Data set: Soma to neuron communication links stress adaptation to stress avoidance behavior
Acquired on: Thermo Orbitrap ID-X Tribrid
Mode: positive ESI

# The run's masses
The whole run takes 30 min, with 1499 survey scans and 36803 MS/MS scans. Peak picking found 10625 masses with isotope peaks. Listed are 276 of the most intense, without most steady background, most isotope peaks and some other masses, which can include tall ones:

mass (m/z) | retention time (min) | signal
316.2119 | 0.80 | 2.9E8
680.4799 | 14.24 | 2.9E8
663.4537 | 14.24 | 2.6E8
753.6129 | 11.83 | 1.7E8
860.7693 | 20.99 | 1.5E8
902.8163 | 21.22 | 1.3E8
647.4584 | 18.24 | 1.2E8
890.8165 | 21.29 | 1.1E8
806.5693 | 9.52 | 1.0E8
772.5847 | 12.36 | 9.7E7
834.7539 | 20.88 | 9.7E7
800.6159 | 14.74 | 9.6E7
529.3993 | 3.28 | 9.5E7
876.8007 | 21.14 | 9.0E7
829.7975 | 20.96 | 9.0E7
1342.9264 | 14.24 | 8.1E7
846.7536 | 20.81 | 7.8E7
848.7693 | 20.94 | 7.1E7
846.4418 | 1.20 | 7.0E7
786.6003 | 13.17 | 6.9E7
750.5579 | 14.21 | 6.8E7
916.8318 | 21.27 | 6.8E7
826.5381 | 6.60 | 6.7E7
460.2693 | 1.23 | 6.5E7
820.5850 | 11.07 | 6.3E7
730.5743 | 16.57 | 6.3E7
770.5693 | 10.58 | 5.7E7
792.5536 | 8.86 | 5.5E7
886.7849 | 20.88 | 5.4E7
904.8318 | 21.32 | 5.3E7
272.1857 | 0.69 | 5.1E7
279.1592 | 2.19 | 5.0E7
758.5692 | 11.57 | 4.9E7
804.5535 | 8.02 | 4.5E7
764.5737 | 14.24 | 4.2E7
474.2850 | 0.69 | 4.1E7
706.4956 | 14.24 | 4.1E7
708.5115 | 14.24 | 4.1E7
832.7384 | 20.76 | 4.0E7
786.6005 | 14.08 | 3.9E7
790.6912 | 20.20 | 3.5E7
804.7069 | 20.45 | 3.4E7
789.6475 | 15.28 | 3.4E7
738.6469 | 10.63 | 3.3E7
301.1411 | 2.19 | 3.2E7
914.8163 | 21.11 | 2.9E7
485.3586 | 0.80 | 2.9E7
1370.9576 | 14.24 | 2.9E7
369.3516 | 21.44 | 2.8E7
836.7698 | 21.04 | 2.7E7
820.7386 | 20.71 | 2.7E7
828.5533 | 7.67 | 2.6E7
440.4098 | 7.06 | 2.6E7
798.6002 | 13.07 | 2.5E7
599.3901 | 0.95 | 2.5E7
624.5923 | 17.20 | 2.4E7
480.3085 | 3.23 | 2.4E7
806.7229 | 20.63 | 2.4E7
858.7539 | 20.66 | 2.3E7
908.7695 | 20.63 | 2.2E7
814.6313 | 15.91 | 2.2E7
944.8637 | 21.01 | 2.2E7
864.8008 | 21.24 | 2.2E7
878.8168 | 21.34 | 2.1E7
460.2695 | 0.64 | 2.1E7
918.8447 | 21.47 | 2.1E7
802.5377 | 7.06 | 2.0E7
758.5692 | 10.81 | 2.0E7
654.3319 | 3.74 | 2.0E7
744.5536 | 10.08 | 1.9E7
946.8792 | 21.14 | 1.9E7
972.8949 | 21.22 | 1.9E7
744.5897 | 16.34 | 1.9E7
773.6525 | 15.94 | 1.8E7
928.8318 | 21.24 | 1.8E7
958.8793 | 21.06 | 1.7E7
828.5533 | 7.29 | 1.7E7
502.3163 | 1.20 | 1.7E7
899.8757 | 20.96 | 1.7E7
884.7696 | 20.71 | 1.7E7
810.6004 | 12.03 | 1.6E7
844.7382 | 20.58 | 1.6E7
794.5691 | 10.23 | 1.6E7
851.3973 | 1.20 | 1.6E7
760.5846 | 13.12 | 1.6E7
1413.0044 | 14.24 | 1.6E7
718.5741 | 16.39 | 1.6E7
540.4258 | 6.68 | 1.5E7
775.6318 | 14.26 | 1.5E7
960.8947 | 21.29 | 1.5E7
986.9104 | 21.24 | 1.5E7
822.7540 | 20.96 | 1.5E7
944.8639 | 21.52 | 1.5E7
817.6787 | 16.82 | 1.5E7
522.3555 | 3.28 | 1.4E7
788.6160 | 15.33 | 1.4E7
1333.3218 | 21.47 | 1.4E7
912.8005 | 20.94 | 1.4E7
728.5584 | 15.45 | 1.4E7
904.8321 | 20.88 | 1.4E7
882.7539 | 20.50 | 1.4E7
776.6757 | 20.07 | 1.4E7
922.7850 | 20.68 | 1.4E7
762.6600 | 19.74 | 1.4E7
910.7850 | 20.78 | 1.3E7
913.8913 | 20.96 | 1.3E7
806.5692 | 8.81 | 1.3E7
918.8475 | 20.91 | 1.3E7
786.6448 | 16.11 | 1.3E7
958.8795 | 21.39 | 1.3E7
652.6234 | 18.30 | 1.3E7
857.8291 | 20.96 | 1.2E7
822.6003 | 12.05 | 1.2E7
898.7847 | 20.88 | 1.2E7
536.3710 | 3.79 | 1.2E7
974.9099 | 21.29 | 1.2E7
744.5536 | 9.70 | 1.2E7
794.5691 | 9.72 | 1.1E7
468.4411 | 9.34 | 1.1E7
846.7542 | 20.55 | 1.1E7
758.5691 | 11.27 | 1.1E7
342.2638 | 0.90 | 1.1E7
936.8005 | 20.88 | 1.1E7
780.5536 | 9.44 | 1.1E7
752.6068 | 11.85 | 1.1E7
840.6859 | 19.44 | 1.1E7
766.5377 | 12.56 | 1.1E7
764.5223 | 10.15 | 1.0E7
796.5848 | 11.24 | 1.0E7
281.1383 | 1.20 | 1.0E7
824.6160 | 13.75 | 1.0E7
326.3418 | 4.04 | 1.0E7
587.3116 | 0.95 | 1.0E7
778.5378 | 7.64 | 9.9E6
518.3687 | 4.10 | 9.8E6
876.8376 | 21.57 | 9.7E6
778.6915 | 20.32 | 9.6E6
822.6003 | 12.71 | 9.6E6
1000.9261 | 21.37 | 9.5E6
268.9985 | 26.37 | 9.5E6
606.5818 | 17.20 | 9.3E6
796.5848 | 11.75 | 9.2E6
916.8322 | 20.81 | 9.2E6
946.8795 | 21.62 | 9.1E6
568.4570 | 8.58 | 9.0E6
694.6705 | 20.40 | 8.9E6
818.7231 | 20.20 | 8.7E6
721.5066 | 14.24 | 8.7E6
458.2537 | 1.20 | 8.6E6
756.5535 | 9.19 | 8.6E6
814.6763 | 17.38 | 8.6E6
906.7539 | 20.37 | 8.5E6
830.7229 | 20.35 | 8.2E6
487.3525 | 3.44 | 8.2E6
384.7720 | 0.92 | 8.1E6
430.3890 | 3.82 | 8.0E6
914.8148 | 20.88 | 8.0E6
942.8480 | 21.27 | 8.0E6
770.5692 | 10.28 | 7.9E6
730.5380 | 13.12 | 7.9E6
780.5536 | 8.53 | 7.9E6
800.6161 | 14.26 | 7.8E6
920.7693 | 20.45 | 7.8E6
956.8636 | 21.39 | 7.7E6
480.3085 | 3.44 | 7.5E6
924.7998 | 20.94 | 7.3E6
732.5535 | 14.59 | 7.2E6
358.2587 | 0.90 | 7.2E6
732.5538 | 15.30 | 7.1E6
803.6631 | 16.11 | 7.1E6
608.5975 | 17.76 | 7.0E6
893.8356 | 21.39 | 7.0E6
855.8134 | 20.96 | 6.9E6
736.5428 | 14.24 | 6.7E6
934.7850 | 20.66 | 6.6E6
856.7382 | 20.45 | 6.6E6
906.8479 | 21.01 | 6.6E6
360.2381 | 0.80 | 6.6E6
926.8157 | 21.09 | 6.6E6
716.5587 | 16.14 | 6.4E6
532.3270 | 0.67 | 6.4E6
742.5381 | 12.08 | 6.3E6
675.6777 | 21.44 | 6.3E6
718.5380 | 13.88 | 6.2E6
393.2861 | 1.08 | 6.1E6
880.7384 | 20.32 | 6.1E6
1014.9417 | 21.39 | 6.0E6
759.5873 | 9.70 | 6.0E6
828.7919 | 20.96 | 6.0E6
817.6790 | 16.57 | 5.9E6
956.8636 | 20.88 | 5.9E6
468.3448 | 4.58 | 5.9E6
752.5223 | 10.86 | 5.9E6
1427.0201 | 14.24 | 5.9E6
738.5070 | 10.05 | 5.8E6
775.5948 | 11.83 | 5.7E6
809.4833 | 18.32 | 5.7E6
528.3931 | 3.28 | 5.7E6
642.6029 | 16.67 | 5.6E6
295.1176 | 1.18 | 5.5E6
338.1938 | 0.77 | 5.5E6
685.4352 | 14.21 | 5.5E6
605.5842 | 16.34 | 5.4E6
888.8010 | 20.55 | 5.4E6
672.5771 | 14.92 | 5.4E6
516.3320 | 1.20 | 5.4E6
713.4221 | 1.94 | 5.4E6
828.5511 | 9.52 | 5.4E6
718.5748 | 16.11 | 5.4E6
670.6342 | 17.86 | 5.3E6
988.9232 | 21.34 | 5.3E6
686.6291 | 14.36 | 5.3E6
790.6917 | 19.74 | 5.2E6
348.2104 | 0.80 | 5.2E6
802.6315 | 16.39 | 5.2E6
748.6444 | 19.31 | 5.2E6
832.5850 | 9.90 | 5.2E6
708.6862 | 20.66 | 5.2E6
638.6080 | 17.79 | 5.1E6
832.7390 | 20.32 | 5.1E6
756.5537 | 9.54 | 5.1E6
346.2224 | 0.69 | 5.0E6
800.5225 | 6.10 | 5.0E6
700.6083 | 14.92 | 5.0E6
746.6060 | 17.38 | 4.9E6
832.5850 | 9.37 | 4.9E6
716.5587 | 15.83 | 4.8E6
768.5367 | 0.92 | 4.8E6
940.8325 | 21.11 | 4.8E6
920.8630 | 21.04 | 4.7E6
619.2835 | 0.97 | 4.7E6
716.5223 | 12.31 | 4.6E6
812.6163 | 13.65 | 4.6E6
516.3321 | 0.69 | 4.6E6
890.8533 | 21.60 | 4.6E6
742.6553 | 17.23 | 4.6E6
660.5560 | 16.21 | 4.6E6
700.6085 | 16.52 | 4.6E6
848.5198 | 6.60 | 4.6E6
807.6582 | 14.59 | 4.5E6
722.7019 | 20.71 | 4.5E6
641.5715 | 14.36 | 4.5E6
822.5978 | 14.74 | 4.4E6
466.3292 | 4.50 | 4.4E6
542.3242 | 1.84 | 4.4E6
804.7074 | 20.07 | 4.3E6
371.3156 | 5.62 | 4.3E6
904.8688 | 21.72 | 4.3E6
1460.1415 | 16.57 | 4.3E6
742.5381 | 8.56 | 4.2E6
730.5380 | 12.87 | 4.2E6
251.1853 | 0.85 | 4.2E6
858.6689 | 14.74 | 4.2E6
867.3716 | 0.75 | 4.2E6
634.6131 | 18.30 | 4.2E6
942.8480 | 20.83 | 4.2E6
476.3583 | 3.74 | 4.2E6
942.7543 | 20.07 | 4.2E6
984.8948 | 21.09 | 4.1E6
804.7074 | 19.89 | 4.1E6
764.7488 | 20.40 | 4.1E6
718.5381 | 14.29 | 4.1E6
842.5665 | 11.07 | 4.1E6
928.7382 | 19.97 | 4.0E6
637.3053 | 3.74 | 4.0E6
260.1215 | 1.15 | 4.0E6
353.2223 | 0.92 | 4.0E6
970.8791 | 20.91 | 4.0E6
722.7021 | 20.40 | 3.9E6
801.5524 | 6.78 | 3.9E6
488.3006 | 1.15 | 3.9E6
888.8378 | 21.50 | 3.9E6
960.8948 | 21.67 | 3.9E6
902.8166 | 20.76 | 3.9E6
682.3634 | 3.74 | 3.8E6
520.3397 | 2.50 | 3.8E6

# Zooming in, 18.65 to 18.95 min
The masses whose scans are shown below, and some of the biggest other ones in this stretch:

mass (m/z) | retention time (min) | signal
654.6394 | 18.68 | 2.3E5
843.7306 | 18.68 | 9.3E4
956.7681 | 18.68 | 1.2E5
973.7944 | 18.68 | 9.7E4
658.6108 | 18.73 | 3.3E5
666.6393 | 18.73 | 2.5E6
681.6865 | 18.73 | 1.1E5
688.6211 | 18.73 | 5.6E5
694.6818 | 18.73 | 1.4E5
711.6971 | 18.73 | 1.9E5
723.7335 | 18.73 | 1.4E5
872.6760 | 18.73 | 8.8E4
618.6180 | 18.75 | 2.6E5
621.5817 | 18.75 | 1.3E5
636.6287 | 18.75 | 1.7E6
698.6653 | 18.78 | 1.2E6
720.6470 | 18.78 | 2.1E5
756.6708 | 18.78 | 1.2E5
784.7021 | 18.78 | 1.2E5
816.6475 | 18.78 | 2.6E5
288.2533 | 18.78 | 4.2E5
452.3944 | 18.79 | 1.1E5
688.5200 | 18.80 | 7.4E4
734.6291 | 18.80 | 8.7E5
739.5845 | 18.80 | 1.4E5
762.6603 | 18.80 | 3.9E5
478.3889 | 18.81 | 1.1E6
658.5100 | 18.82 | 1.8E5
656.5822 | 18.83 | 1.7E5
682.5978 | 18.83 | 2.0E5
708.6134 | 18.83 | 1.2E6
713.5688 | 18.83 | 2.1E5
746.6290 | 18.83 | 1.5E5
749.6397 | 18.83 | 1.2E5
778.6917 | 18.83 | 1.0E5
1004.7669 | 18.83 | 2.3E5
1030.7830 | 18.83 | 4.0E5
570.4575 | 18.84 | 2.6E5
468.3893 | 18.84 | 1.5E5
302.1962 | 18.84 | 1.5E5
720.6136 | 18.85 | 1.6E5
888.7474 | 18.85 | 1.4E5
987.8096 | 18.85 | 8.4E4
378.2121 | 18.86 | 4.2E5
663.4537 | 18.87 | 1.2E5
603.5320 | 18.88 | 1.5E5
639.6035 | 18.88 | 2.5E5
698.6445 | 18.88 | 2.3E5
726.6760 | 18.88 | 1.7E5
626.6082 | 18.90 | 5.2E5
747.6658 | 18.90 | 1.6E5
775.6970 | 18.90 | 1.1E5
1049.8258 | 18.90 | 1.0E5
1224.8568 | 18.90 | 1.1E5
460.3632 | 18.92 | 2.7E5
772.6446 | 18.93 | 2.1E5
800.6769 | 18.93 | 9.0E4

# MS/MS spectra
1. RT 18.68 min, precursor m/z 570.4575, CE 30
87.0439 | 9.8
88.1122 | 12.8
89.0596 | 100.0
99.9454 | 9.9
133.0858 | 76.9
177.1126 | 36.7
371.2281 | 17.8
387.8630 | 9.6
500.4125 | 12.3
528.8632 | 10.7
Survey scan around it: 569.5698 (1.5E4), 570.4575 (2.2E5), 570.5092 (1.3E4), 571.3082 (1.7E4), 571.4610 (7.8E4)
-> Ion C29H64NO9+, likely [M+NH4]+ of C29H60O9; structure open. (p = 0.93).
Structure candidates for C29H60O9 [M+NH4]+, most likely first:
CCCCCCCCCCCC(C)OCCOCCOCCOCCOCCOCCOCCOCCO (0.26)
CCCCCCCCCCCCCOCCOCCOCCOCCOCCOCCOCCOCCO (0.14)
CCCCCCCCCCC(CC)OCCOCCOCCOCCOCCOCCOCCOCCO (in silico) (0.04)
CCCCCCC(CCCCCC)OCCOCCOCCOCCOCCOCCOCCOCCO (in silico) (0.03)
not listed (0.53)
Fragment ions:
87.0439: C4H7O2+
89.0596: C4H9O2+
133.0858: C6H13O3+
177.1126: C8H17O4+
371.2281: C16H35O9+

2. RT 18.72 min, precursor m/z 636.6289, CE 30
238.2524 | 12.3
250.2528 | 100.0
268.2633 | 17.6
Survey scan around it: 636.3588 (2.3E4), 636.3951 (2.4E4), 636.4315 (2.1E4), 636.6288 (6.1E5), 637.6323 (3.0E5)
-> Composition C41H82NO3+; not identified further. (p = 1.00). Class: Sphingolipids.
Fragment ions:
238.2524: C16H32N+
250.2528: C17H32N+
268.2633: C17H34NO+

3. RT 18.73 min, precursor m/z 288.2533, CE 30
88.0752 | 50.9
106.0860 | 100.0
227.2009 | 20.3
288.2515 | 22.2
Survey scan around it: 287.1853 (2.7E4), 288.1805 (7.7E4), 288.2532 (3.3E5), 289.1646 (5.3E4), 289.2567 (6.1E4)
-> Lauryl diethanolamide, CCCCCCCCCCCC(=O)N(CCO)CCO or a close isomer (C16H33NO3, [M+H]+). (p = 0.99).
Structure candidates for C16H33NO3 [M+H]+, most likely first:
Lauryl diethanolamide, CCCCCCCCCCCC(=O)N(CCO)CCO (0.16)
not listed (0.84)
Fragment ions:
88.0752: C4H10NO+
106.0860: C4H12NO2+
227.2009: C14H27O2+ loss of C2H7NO
288.2515: precursor

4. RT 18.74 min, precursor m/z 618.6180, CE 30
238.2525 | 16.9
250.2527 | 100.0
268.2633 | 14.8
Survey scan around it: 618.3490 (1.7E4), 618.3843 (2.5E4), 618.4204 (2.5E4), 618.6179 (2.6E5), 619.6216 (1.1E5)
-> Elutes with scan 2, and together they fit one molecule, C41H81NO3, as [M+H]+ there and [M+H-H2O]+ here. The ion is then C41H80NO2+.
Fragment ions:
238.2525: C16H32N+
250.2527: C17H32N+
268.2633: C17H34NO+

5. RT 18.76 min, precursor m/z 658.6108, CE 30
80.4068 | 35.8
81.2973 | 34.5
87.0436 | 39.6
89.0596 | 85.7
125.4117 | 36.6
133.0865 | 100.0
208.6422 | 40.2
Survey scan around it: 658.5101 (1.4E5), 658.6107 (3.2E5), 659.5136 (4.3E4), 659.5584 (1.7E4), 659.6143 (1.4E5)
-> Comes out with scan 2, and the two masses fit one molecule, C41H81NO3, as [M+H]+ there and [M+Na]+ here. [M+Na]+ of Cer 41:1;O2, C41H81NO3. This ion alone may not settle the call. (p = 0.91).
Fragment ions:
87.0436: C4H7O2+

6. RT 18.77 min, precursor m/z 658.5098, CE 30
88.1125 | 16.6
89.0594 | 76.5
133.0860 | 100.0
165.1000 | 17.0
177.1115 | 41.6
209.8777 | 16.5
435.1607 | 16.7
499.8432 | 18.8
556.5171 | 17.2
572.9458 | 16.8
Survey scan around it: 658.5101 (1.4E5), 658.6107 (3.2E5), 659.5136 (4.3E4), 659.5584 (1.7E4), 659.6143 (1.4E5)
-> Best ion formula, uncertain: C33H72NO11+. (p = 0.63) The spectrum may be mixed.
Structure candidates for C33H68O11 [M+NH4]+, most likely first:
C13-Alcohol-10-ethoxylate, CCCCCCCCCCCCCOCCOCCOCCOCCOCCOCCOCCOCCOCCOCCO (0.15)
not listed (0.85)
Fragment ions:
89.0594: C4H9O2+
133.0860: C6H13O3+
177.1115: C8H17O4+

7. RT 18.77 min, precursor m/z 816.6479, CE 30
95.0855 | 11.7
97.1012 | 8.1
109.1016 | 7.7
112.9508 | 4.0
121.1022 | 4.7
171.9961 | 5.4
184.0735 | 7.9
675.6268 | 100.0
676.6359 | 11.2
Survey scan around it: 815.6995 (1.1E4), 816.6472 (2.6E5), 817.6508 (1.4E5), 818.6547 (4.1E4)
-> Composition C46H91NO8P+; not identified further. (p = 0.99). Class: Glycerophospholipids.
Fragment ions:
95.0855: C7H11+
97.1012: C7H13+
109.1016: C8H13+
184.0735: C5H15NO4P+
675.6268: C44H83O4+
676.6359: C40H87NO4P+

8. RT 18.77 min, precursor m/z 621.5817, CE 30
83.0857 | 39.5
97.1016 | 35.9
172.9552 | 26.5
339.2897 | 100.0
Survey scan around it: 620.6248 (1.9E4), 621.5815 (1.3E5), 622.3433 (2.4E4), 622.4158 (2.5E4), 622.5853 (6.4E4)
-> Composition C40H77O4+; not identified further. (p = 0.96).
Fragment ions:
83.0857: C6H11+
97.1016: C7H13+
339.2897: C21H39O3+

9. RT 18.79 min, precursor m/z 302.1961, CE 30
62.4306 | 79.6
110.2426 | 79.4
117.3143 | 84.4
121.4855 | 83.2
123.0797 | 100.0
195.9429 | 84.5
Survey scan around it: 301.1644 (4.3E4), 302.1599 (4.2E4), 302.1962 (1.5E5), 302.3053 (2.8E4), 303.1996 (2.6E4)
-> Best ion formula, uncertain: C15H28NO5+. A better scan would help confirm this. Some main peaks are unassigned, so the spectrum may be mixed.

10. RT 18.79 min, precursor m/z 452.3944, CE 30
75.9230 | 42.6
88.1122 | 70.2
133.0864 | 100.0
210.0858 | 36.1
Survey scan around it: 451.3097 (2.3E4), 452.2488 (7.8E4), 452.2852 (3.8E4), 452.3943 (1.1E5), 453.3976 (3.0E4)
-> Best ion formula, uncertain: C24H54NO6+. A better scan would help confirm this. (p = 0.78) The spectrum may be mixed.

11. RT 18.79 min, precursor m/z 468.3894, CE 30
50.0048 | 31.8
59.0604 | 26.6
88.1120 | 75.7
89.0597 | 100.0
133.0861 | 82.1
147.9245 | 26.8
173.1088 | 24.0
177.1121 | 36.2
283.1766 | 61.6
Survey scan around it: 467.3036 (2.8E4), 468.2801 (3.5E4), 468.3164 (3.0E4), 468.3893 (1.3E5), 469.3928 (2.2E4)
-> Composition C24H54NO7+; not identified further. (p = 0.98)

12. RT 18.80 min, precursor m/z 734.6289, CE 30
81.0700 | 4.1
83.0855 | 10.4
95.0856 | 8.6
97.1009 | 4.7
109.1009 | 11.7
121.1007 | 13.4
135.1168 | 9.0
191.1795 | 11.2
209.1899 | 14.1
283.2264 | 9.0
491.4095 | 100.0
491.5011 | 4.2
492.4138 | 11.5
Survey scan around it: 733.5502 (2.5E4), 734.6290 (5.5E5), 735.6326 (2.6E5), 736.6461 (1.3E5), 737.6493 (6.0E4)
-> Lipid: TG 42:3 (C45H80O6, [M+NH4]+).
Fragment ions:
81.0700: C6H9+
83.0855: C6H11+
95.0856: C7H11+
97.1009: C7H13+
109.1009: C8H13+
121.1007: C9H13+
135.1168: C10H15+
191.1795: C14H23+
209.1899: C14H25O+
283.2264: C17H31O3+
491.4095: C31H55O4+

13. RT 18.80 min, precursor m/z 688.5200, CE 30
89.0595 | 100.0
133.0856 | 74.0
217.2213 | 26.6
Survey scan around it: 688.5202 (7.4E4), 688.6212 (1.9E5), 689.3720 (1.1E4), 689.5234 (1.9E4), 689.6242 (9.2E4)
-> Ion C34H74NO12+, likely [M+NH4]+ of C34H70O12; structure open. (p = 0.72) The spectrum may be mixed.
Structure candidates for C34H70O12 [M+NH4]+, most likely first:
CCCCCCCCCCCCOCCOCCOCCOCCOCCOCCOCCOCCOCCOCCOCCO (0.18)
CCCCCCCOCCOCCOCCOCCOCCOCCOCCOCCOCCOCCOCCOCCCCC (0.04)
CCCCCCOCCOCCOCCOCCOCCOCCOCCOCCOCCOCCOCCOCCCCCC (0.03)
not listed (0.75)
Fragment ions:
89.0595: C4H9O2+
133.0856: C6H13O3+

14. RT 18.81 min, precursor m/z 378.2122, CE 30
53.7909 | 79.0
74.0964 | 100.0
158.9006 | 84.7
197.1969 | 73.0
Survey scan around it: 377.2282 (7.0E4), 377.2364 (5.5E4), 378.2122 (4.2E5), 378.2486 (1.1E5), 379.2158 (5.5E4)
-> Composition C17H32NO8+; not identified further. A better scan would help confirm this. Some main peaks are unassigned, so the spectrum may be mixed.

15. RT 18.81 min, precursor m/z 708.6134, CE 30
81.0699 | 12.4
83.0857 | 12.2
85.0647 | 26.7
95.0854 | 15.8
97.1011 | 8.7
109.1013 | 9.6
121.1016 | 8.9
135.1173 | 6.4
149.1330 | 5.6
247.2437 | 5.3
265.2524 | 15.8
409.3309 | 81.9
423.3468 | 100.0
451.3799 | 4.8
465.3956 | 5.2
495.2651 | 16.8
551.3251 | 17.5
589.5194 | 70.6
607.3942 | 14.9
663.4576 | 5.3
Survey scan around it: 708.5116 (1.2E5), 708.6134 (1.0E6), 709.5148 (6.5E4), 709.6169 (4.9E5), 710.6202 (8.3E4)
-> Best ion formula, uncertain: C43H82NO6+.
Fragment ions:
81.0699: C6H9+
83.0857: C6H11+
85.0647: C5H9O+
95.0854: C7H11+
97.1011: C7H13+
109.1013: C8H13+
121.1016: C9H13+
135.1173: C10H15+
149.1330: C11H17+
265.2524: C18H33O+
409.3309: C25H45O4+
423.3468: C26H47O4+
589.5194: C38H69O4+

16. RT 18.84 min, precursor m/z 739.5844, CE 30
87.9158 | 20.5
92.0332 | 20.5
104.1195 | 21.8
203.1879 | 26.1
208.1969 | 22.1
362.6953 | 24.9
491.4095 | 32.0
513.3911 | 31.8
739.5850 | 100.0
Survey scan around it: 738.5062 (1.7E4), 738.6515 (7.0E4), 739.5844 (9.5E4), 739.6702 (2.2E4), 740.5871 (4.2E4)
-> Comes out with scan 12, and together they fit one molecule, C45H80O6, as [M+NH4]+ there and [M+Na]+ here. So this ion is probably C45H80NaO6+.

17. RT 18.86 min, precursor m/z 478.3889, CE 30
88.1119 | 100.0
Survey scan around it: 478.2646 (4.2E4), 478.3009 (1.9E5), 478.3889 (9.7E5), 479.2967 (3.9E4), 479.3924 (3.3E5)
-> Best ion formula, uncertain: C29H52NO4+. (p = 0.76).
Fragment ions:
88.1119: C5H14N+

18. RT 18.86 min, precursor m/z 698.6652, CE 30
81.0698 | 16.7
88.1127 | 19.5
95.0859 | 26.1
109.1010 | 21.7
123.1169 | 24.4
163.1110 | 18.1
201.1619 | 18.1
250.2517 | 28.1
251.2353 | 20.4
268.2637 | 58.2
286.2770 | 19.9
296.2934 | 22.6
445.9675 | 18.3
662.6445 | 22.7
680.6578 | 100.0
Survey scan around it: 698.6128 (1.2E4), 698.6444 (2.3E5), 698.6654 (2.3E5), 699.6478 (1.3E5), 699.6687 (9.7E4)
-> Best ion formula, uncertain: C43H88NO5+. (p = 0.89) The spectrum may be mixed.
Fragment ions:
81.0698: C6H9+
88.1127: C5H14N+
95.0859: C7H11+
109.1010: C8H13+
123.1169: C9H15+
163.1110: C11H15O+
250.2517: C17H32N+
268.2637: C17H34NO+
296.2934: C19H38NO+
662.6445: C43H84NO3+ loss of 2 H2O

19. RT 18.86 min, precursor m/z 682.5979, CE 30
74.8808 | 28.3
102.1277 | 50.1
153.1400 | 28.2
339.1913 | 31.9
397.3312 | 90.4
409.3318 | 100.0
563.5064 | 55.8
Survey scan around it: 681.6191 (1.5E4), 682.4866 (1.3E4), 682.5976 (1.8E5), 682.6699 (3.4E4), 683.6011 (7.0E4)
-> Composition C41H80NO6+; not identified further. (p = 0.95).
Fragment ions:
397.3312: C24H45O4+
409.3318: C25H45O4+
563.5064: C39H65NO+•

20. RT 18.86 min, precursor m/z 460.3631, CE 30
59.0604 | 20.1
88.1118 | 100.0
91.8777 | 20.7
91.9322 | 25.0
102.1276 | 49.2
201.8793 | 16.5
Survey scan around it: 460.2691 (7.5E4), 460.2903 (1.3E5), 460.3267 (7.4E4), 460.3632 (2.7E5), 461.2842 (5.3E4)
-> Composition C25H50NO6+; not identified further. A better scan would help confirm this. (p = 0.95) The spectrum may be mixed.

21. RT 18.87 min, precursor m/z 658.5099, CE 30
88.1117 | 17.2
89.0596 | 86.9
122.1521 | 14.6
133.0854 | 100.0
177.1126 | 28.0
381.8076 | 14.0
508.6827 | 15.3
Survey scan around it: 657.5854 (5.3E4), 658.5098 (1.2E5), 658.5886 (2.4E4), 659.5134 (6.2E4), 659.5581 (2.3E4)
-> Best ion formula, uncertain: C33H72NO11+. (p = 0.63).
Structure candidates for C33H68O11 [M+NH4]+, most likely first:
C13-Alcohol-10-ethoxylate, CCCCCCCCCCCCCOCCOCCOCCOCCOCCOCCOCCOCCOCCOCCO (0.16)
not listed (0.84)
Fragment ions:
89.0596: C4H9O2+
133.0854: C6H13O3+
177.1126: C8H17O4+

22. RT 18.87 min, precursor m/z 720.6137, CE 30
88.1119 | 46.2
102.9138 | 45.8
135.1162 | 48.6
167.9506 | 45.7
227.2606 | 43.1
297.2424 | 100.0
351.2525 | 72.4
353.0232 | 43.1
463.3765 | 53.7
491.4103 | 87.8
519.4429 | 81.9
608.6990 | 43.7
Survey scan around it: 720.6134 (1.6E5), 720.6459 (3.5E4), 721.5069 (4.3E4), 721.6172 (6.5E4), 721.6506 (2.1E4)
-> Best ion formula, uncertain: C44H82NO6+. A better scan would help confirm this. (p = 0.75).
Fragment ions:
135.1162: C10H15+
297.2424: C18H33O3+
351.2525: C21H35O4+
463.3765: C29H51O4+

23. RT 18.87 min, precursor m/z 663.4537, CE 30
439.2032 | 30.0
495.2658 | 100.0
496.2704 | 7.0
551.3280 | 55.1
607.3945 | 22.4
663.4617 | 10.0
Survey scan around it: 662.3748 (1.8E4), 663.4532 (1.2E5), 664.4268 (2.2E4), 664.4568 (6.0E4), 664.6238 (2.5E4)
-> Likely Tris(2,4-di-tert-butylphenyl)phosphate, CC(C)(C)c1ccc(OP(=O)(Oc2ccc(C(C)(C)C)cc2C(C)(C)C)Oc2ccc(C(C)(C)C)cc2C(C)(C)C)c(C(C)(C)C)c1 (C42H63O4P, [M+H]+). (p = 0.82).
Structure candidates for C42H63O4P [M+H]+, most likely first:
Tris(2,4-di-tert-butylphenyl)phosphate, CC(C)(C)c1ccc(OP(=O)(Oc2ccc(C(C)(C)C)cc2C(C)(C)C)Oc2ccc(C(C)(C)C)cc2C(C)(C)C)c(C(C)(C)C)c1 (0.82)
not listed (0.18)
Fragment ions:
439.2032: C26H32O4P+
495.2658: C30H40O4P+
551.3280: C34H48O4P+

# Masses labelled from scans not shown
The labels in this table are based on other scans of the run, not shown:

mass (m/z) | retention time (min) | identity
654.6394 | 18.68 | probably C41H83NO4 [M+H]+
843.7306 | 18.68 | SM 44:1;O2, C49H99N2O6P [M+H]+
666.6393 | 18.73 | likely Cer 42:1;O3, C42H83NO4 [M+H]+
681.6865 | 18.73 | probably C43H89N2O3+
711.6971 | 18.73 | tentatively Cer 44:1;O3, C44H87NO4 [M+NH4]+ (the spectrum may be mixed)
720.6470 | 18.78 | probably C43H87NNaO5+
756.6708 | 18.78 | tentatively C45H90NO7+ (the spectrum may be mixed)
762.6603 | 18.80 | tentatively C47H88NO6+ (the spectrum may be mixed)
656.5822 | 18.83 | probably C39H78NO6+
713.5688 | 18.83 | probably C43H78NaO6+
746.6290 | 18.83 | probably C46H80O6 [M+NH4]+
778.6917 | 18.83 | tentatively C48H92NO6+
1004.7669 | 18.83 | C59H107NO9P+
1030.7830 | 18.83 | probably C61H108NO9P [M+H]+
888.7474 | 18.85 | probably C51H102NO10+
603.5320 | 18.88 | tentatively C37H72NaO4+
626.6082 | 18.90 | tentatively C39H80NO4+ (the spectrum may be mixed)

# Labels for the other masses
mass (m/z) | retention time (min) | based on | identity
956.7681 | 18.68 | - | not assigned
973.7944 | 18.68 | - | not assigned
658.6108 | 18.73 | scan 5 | likely Cer 41:1;O2, C41H81NO3 [M+Na]+
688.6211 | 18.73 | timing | probably [M+Na]+ of the molecule that gives 666.6393 (likely Cer 42:1;O3)
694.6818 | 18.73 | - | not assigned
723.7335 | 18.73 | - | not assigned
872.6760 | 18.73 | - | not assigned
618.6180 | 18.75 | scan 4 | C41H80NO2+
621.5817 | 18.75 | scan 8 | C40H77O4+
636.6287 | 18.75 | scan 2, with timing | probably [M+H]+ of the molecule that gives 658.6108 (likely Cer 41:1;O2)
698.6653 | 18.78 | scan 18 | tentatively C43H88NO5+ (the spectrum may be mixed)
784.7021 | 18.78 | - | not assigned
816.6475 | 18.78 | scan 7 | C46H91NO8P+
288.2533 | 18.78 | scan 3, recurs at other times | Lauryl diethanolamide or an isomer, C16H33NO3 [M+H]+, usually a lab contaminant (perhaps background, or a peak's tail)
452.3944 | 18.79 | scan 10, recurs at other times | tentatively C24H54NO6+ (the spectrum may be mixed) (perhaps background, or a peak's tail)
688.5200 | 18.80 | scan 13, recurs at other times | probably C34H70O12 [M+NH4]+ (the spectrum may be mixed) (perhaps background, or a peak's tail)
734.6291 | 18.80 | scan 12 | TG 42:3, C45H80O6 [M+NH4]+
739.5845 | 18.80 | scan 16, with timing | probably [M+Na]+ of the molecule that gives 734.6291 (TG 42:3)
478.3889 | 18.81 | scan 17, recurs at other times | tentatively C29H52NO4+ (perhaps background, or a peak's tail)
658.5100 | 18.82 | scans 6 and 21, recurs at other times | tentatively C33H72NO11+ (the spectrum may be mixed) (perhaps background, or a peak's tail)
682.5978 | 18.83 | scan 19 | C41H80NO6+
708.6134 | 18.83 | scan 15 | tentatively C43H82NO6+
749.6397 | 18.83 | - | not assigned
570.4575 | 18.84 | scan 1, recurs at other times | probably C29H60O9 [M+NH4]+ (perhaps background, or a peak's tail)
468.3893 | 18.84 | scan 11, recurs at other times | C24H54NO7+ (perhaps background, or a peak's tail)
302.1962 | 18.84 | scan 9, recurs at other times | tentatively C15H28NO5+ (the spectrum may be mixed) (perhaps background, or a peak's tail)
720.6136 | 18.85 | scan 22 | tentatively C44H82NO6+
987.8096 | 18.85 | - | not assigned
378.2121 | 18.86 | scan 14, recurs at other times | probably C17H32NO8+ (the spectrum may be mixed) (perhaps background, or a peak's tail)
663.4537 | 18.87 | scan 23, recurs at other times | likely Tris(2,4-di-tert-butylphenyl)phosphate, C42H63O4P [M+H]+, usually a lab contaminant (perhaps background, or a peak's tail)
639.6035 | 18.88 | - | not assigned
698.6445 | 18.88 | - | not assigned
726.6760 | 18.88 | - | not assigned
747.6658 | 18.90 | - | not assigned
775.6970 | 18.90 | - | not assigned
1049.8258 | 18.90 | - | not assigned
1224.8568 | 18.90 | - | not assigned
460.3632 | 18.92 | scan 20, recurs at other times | probably C25H50NO6+ (the spectrum may be mixed) (perhaps background, or a peak's tail)
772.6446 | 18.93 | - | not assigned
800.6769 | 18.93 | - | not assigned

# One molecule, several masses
- At 18.73 min, 2 masses probably come from one molecule, likely Cer 41:1;O2 (C41H81NO3): 658.6108 [M+Na]+ and 636.6287 [M+H]+.
- At 18.73 min, 2 masses probably come from one molecule, likely Cer 42:1;O3 (C42H83NO4): 666.6393 [M+H]+ and 688.6211 [M+Na]+.
- At 18.80 min, 2 masses probably come from one molecule, TG 42:3 (C45H80O6): 734.6291 [M+NH4]+ and 739.5845 [M+Na]+.